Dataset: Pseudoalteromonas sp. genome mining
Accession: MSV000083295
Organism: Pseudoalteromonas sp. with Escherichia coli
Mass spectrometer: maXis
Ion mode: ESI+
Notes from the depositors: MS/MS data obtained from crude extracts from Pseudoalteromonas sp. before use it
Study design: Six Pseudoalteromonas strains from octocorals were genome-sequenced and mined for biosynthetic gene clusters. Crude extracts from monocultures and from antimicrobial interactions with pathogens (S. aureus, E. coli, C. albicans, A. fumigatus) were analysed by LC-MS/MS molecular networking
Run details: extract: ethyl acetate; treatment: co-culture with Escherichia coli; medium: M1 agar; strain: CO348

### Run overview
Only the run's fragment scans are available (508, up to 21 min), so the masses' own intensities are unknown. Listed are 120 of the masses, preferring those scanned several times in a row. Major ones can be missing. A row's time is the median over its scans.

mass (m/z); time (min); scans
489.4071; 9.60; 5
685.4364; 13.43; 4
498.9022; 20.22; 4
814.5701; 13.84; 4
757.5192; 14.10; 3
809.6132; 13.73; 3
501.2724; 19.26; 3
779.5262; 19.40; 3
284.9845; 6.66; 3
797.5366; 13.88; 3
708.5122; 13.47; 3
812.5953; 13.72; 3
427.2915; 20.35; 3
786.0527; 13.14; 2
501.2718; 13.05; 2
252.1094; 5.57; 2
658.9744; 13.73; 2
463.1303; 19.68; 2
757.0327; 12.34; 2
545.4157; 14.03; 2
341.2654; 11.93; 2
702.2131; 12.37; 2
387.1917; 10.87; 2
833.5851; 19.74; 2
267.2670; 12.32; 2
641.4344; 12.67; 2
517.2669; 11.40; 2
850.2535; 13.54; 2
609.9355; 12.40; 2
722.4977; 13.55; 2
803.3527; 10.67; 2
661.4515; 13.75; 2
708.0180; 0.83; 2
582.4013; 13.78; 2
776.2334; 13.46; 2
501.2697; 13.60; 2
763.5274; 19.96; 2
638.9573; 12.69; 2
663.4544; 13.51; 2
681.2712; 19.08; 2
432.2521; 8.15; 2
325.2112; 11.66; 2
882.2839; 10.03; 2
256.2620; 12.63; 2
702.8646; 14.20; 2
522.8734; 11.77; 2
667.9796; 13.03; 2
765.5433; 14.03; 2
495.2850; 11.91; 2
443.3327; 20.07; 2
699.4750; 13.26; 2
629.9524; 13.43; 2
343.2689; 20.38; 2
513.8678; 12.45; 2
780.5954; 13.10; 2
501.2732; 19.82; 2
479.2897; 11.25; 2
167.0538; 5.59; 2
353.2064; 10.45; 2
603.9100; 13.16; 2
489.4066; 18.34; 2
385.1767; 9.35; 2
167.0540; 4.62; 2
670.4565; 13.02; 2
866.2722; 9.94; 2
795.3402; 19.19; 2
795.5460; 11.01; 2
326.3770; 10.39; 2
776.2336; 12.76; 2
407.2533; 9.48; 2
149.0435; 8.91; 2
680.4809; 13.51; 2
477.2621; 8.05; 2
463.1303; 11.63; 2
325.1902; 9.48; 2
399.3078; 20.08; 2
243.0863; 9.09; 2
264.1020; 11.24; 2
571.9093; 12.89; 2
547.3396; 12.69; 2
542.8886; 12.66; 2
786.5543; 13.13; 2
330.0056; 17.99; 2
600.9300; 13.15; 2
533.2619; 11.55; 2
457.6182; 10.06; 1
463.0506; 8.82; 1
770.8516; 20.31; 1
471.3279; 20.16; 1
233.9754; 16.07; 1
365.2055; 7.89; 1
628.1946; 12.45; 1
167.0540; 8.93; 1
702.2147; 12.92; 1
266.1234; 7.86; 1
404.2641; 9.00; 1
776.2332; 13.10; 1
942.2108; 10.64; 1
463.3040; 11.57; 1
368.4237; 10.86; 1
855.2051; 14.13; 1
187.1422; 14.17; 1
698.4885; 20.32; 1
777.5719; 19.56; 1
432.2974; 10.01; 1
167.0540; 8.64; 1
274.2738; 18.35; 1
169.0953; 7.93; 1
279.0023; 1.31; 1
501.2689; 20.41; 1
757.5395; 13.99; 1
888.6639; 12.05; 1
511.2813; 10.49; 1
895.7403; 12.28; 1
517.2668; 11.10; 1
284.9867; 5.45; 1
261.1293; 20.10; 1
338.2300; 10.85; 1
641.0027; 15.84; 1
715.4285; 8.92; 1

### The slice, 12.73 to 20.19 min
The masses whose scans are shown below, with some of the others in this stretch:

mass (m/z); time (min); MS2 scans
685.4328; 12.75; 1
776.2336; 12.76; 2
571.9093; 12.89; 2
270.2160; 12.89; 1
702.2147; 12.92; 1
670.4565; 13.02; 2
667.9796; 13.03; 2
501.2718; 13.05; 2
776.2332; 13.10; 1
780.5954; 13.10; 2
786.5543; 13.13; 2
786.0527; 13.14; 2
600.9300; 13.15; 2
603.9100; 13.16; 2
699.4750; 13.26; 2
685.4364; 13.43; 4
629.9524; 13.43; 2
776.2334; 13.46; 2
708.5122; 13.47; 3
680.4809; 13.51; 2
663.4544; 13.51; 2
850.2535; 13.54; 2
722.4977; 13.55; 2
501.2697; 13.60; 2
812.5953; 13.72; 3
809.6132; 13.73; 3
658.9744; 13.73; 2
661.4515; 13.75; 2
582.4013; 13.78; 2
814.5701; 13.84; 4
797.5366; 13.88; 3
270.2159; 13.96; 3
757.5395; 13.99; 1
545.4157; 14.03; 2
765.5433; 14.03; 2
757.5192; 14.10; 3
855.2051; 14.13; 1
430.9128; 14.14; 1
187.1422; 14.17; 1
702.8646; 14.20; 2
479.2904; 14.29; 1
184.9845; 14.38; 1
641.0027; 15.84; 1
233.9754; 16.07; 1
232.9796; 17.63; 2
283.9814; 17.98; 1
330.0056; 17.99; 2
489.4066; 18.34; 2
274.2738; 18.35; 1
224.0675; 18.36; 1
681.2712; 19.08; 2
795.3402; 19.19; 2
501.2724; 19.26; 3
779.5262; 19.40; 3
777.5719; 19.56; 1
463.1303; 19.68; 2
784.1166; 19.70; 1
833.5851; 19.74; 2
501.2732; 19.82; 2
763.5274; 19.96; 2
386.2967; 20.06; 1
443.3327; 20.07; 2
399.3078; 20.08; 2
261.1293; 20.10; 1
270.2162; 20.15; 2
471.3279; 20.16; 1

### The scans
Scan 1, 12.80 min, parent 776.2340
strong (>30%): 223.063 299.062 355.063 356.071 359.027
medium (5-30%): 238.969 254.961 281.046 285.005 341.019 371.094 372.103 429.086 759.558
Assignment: Reads as siloxane background ion. Estimated probability 0.95.

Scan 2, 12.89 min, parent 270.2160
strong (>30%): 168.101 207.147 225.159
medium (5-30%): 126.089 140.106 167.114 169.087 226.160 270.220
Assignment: C14H28N3O2+; most likely C14H27N3O2 as [M+H]+. No structure assigned. Estimated probability 0.87.
Peak assignments: 126.089 C7H12NO+ loss of C7H16N2O; 140.106 C8H14NO+ loss of C6H14N2O; 168.101 C9H14NO2+ loss of C5H14N2; 207.147 C12H19N2O+; 225.159 C12H21N2O2+ loss of C2H7N; 270.220 C14H28N3O2+ (precursor)

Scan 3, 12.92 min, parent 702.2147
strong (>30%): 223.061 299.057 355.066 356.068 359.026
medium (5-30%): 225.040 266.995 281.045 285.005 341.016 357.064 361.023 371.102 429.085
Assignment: Reads as siloxane background ion. Estimated probability 0.95.

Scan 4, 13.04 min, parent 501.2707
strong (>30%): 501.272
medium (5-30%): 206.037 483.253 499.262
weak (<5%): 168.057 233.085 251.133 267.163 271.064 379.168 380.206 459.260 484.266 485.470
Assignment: Best ion formula, uncertain: C27H33N8O2+. Estimated probability 0.60.
Peak assignments: 267.163 C16H19N4+; 380.206 C21H26N5O2+ loss of C6H7N3; 459.260 C25H31N8O+ loss of C2H2O; 501.272 C27H33N8O2+ (precursor)

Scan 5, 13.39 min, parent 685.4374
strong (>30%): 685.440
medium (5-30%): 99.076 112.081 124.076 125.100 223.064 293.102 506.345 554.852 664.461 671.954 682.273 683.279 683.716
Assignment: Best ion formula, uncertain: C42H63NaO4P+. This ion alone may not settle the call.

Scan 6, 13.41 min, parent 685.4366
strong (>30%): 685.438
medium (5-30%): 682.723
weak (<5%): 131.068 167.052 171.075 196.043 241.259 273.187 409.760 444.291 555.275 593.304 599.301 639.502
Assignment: Best ion formula, uncertain: C42H63NaO4P+. This ion alone may not settle the call.

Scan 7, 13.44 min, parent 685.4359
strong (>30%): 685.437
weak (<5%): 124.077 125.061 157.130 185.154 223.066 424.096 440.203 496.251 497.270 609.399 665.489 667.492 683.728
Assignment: Best ion formula, uncertain: C42H63NaO4P+. This ion alone may not settle the call.

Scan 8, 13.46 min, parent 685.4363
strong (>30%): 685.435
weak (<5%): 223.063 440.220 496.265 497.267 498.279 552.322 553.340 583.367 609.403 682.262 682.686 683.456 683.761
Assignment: Likely Tris(2,4-di-tert-butylphenyl)phosphate, CC(C)(C)c1ccc(OP(=O)(Oc2ccc(C(C)(C)C)cc2C(C)(C)C)Oc2ccc(C(C)(C)C)cc2C(C)(C)C)c(C(C)(C)C)c1 (C42H63O4P, [M+Na]+). Estimated probability 0.75. Likely class: Organic phosphoric acids and derivatives. This ion alone may not settle the call.

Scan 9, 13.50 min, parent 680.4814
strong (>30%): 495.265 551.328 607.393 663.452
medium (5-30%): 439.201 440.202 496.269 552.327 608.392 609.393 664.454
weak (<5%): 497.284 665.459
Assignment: Comes out with scan 8, and together they fit one molecule, C42H63O4P, as [M+Na]+ there and [M+NH4]+ here. The ion is then C42H67NO4P+.
Peak assignments: 439.201 C26H32O4P+; 495.265 C30H40O4P+ loss of C12H27N; 497.284 C30H42O4P+ loss of C12H25N; 551.328 C34H48O4P+ loss of C8H19N; 552.327 C33H47NO4P+ loss of C9H20; 607.393 C38H56O4P+ loss of C4H11N; 608.392 C37H55NO4P+ loss of C5H12; 663.452 C42H64O4P+ loss of NH3

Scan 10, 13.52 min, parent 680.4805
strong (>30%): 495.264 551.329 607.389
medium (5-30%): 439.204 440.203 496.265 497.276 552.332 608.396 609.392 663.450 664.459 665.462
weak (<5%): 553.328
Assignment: Comes out with scan 8, and together they fit one molecule, C42H63O4P, as [M+Na]+ there and [M+NH4]+ here. That would make the ion C42H67NO4P+.
Peak assignments: 439.204 C26H32O4P+; 440.203 C25H31NO4P+; 495.264 C30H40O4P+ loss of C12H27N; 496.265 C29H39NO4P+ loss of C13H28; 497.276 C30H42O4P+ loss of C12H25N; 551.329 C34H48O4P+ loss of C8H19N; 607.389 C38H56O4P+ loss of C4H11N; 663.450 C42H64O4P+ loss of NH3

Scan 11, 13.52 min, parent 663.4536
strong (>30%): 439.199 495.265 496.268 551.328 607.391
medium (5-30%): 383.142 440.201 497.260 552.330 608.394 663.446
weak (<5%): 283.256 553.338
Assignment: [M+H]+ of C42H63O4P; a weak lead is Tris(2,4-di-tert-butylphenyl)phosphate, CC(C)(C)c1ccc(OP(=O)(Oc2ccc(C(C)(C)C)cc2C(C)(C)C)Oc2ccc(C(C)(C)C)cc2C(C)(C)C)c(C(C)(C)C)c1 or something close to it. This ion alone may not settle the call. Estimated probability 0.51.
Peak assignments: 383.142 C22H24O4P+; 439.199 C26H32O4P+; 495.265 C30H40O4P+ loss of C12H24; 551.328 C34H48O4P+ loss of C8H16; 553.338 C34H50O4P+ loss of C8H14; 607.391 C38H56O4P+ loss of C4H8; 663.446 C42H64O4P+ (precursor)

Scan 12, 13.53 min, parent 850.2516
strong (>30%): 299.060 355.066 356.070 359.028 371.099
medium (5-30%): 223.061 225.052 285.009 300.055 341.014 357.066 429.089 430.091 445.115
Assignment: Reads as siloxane background ion. Estimated probability 0.95.

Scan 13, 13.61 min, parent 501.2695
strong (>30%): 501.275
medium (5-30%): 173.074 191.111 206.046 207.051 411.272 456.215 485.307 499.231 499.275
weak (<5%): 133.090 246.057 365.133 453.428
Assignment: Best ion formula, uncertain: C27H33N8O2+. This scan alone may not settle the call.

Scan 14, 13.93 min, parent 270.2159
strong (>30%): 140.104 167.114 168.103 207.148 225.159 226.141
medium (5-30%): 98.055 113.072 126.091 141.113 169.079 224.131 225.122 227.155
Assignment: Best ion formula, uncertain: C14H28N3O2+. Some main peaks are unassigned, so the spectrum may be mixed.

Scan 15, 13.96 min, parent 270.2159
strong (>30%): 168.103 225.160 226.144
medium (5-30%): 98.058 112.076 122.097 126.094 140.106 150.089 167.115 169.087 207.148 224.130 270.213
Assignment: Best ion formula, uncertain: C14H28N3O2+. Estimated probability 0.86.
Peak assignments: 112.076 C6H10NO+ loss of C8H18N2O; 122.097 C8H12N+ loss of C6H16N2O2; 140.106 C8H14NO+ loss of C6H14N2O; 168.103 C9H14NO2+ loss of C5H14N2; 207.148 C12H19N2O+; 225.160 C12H21N2O2+ loss of C2H7N

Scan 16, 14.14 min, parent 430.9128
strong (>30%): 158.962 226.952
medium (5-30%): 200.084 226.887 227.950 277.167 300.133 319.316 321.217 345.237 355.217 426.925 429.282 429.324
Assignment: Reads as salt cluster ion. Estimated probability 0.80.

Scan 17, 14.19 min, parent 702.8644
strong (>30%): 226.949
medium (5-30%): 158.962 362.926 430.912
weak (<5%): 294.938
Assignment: Reads as salt cluster ion. This scan alone may not settle the call. Estimated probability 0.80.

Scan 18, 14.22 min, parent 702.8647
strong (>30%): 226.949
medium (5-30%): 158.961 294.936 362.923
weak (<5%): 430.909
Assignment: Reads as salt cluster ion. Estimated probability 0.82.

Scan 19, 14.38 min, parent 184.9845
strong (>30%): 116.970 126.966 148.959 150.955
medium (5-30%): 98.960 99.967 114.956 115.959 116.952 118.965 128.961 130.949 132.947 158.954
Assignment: Reads as inorganic or metal-containing ion. Estimated probability 0.80.

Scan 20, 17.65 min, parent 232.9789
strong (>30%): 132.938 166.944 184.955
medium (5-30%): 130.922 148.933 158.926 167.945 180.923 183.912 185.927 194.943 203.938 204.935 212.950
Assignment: Reads as inorganic or metal-containing ion. Estimated probability 0.80.

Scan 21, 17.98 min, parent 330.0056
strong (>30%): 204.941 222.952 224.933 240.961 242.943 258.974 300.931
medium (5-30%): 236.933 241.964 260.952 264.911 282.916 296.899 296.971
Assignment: Reads as inorganic or metal-containing ion. Estimated probability 0.80.

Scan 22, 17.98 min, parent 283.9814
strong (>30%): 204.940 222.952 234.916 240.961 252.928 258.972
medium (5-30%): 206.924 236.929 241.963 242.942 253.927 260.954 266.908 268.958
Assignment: Reads as inorganic or metal-containing ion. Estimated probability 0.80.

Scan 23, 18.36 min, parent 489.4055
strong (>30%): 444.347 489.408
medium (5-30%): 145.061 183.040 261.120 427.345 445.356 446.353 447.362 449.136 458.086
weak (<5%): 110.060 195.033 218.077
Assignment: Best ion formula, uncertain: C30H53N2O3+. Estimated probability 0.57.
Peak assignments: 110.060 C6H8NO+; 145.061 C5H9N2O3+; 444.347 C28H46NO3+ loss of C2H7N; 489.408 C30H53N2O3+ (precursor)

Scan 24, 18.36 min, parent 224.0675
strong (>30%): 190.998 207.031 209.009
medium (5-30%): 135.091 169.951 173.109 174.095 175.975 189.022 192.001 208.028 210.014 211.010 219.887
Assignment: Reads as metal adduct ion. Estimated probability 0.54.

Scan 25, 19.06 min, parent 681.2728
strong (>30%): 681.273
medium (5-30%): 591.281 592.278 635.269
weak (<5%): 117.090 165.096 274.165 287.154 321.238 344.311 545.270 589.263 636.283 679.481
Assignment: Best ion formula, uncertain: C31H46NaO15+. Estimated probability 0.65.
Peak assignments: 117.090 C6H13O2+; 321.238 C18H34NaO3+; 635.269 C30H44NaO13+ loss of CH2O2; 681.273 C31H46NaO15+ (precursor)

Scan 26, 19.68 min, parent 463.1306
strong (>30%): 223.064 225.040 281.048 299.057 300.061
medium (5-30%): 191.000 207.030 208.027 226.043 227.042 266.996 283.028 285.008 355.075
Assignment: Reads as siloxane background ion. Estimated probability 0.92.

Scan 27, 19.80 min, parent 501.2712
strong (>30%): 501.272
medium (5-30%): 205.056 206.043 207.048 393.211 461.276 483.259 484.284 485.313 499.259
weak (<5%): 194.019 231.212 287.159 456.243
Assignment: Best ion formula, uncertain: C27H33N8O2+. Estimated probability 0.89.
Peak assignments: 231.212 C17H27+; 287.159 C14H19N6O+; 483.259 C27H31N8O+ loss of H2O; 501.272 C27H33N8O2+ (precursor)

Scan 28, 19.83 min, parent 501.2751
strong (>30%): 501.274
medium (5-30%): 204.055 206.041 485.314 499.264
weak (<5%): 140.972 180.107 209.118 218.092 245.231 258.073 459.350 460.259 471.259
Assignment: [M+H]+ of C27H32N8O2: Adavosertib, C=CCn1c(=O)c2cnc(Nc3ccc(N4CCN(C)CC4)cc3)nc2n1-c1cccc(C(C)(C)O)n1. This scan alone may not settle the call. Estimated probability 0.93.
Peak assignments: 218.092 C11H12N3O2+; 258.073 C10H8N7O2+; 471.259 C26H31N8O+ loss of CH2O; 501.274 C27H33N8O2+ (precursor)
Candidates for C27H32N8O2 [M+H]+, with the chance of each: Adavosertib, C=CCn1c(=O)c2cnc(Nc3ccc(N4CCN(C)CC4)cc3)nc2n1-c1cccc(C(C)(C)O)n1, p=0.93; not listed, p=0.07

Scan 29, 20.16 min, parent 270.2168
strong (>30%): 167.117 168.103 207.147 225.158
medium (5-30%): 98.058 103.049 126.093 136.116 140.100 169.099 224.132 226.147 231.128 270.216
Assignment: Best ion formula, uncertain: C14H28N3O2+. Estimated probability 0.86.
Peak assignments: 103.049 C3H7N2O2+ loss of C11H21N; 167.117 C9H15N2O+ loss of C5H13NO; 168.103 C9H14NO2+ loss of C5H14N2; 169.099 C8H13N2O2+ loss of C6H15N; 207.147 C12H19N2O+; 225.158 C12H21N2O2+ loss of C2H7N; 270.216 C14H28N3O2+ (precursor)

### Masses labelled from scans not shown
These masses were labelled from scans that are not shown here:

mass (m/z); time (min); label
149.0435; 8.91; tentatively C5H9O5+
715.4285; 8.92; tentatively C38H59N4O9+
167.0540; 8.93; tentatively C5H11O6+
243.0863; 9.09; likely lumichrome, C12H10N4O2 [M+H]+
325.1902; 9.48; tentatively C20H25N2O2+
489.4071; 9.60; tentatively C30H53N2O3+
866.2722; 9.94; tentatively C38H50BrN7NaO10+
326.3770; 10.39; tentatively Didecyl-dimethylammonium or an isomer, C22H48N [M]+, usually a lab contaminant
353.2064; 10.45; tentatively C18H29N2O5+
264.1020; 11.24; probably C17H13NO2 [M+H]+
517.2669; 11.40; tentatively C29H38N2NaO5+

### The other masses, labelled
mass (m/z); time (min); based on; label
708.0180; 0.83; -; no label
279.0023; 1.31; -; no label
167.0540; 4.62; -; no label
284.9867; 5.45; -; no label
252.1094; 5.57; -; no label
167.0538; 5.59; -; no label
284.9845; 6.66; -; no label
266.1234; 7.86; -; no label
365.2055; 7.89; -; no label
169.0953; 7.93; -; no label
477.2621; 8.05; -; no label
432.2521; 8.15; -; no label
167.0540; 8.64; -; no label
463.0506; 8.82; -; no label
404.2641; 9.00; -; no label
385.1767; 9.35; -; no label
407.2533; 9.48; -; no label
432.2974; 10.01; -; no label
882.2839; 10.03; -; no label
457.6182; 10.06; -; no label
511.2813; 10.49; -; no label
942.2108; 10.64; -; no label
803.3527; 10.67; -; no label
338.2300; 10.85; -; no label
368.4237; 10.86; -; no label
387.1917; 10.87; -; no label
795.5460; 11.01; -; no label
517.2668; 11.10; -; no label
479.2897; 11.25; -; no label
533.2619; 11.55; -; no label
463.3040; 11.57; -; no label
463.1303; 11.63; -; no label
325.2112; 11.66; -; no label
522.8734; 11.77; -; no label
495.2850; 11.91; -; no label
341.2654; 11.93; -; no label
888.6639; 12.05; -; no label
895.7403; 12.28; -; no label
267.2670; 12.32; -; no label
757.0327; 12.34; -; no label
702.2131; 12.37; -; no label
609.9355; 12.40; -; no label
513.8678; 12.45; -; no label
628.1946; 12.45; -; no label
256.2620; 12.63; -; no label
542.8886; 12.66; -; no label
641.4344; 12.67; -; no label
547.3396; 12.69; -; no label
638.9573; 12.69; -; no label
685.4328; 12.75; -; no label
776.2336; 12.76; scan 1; probably a siloxane background ion
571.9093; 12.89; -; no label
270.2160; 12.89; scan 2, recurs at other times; probably C14H27N3O2 [M+H]+ (perhaps background, or a peak's tail)
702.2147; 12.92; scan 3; probably a siloxane background ion
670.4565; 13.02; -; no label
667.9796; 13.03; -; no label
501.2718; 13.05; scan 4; tentatively C27H33N8O2+
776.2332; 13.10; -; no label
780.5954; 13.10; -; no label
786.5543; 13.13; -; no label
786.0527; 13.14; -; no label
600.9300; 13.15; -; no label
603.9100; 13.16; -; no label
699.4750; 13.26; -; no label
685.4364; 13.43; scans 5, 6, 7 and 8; likely Tris(2,4-di-tert-butylphenyl)phosphate, C42H63O4P [M+Na]+, usually a lab contaminant
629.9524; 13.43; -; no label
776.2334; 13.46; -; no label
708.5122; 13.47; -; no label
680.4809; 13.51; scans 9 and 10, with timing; probably [M+NH4]+ of the molecule that gives 685.4364 (likely Tris(2,4-di-tert-butylphenyl)phosphate), usually a lab contaminant
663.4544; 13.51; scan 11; tentatively Tris(2,4-di-tert-butylphenyl)phosphate or an isomer, C42H63O4P [M+H]+, usually a lab contaminant
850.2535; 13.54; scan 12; probably a siloxane background ion
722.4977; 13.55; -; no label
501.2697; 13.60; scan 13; tentatively C27H33N8O2+
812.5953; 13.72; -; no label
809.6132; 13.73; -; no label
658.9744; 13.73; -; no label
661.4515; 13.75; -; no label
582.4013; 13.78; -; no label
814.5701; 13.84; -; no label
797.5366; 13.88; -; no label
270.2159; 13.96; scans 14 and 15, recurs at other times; tentatively C14H28N3O2+ (the spectrum may be mixed) (perhaps background, or a peak's tail)
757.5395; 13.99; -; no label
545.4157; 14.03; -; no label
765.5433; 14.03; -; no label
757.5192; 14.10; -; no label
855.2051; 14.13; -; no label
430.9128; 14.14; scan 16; probably a salt cluster ion
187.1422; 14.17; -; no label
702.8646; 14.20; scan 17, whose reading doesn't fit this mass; no label
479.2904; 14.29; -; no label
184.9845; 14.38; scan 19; probably an inorganic or metal-containing ion
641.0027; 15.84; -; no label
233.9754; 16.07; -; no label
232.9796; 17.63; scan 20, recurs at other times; probably an inorganic or metal-containing ion (perhaps background, or a peak's tail)
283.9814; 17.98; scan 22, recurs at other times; probably an inorganic or metal-containing ion (perhaps background, or a peak's tail)
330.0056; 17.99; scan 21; probably an inorganic or metal-containing ion
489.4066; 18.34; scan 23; tentatively C30H53N2O3+
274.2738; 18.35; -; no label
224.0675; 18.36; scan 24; probably a metal adduct ion
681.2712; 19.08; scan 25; tentatively C31H46NaO15+
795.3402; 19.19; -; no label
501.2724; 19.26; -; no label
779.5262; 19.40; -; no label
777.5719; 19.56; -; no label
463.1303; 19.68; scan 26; probably a siloxane background ion
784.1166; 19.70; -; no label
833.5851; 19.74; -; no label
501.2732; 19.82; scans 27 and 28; likely Adavosertib, C27H32N8O2 [M+H]+
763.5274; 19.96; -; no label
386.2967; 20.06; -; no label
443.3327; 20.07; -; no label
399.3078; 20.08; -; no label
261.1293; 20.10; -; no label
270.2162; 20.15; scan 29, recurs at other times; tentatively C14H28N3O2+ (perhaps background, or a peak's tail)
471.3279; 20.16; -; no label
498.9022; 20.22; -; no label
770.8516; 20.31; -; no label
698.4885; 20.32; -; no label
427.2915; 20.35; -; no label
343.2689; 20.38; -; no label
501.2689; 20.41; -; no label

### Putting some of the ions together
- At 13.43 min, 2 masses probably come from one molecule, likely Tris(2,4-di-tert-butylphenyl)phosphate (C42H63O4P), usually a lab contaminant: 685.4364 [M+Na]+ and 680.4809 [M+NH4]+.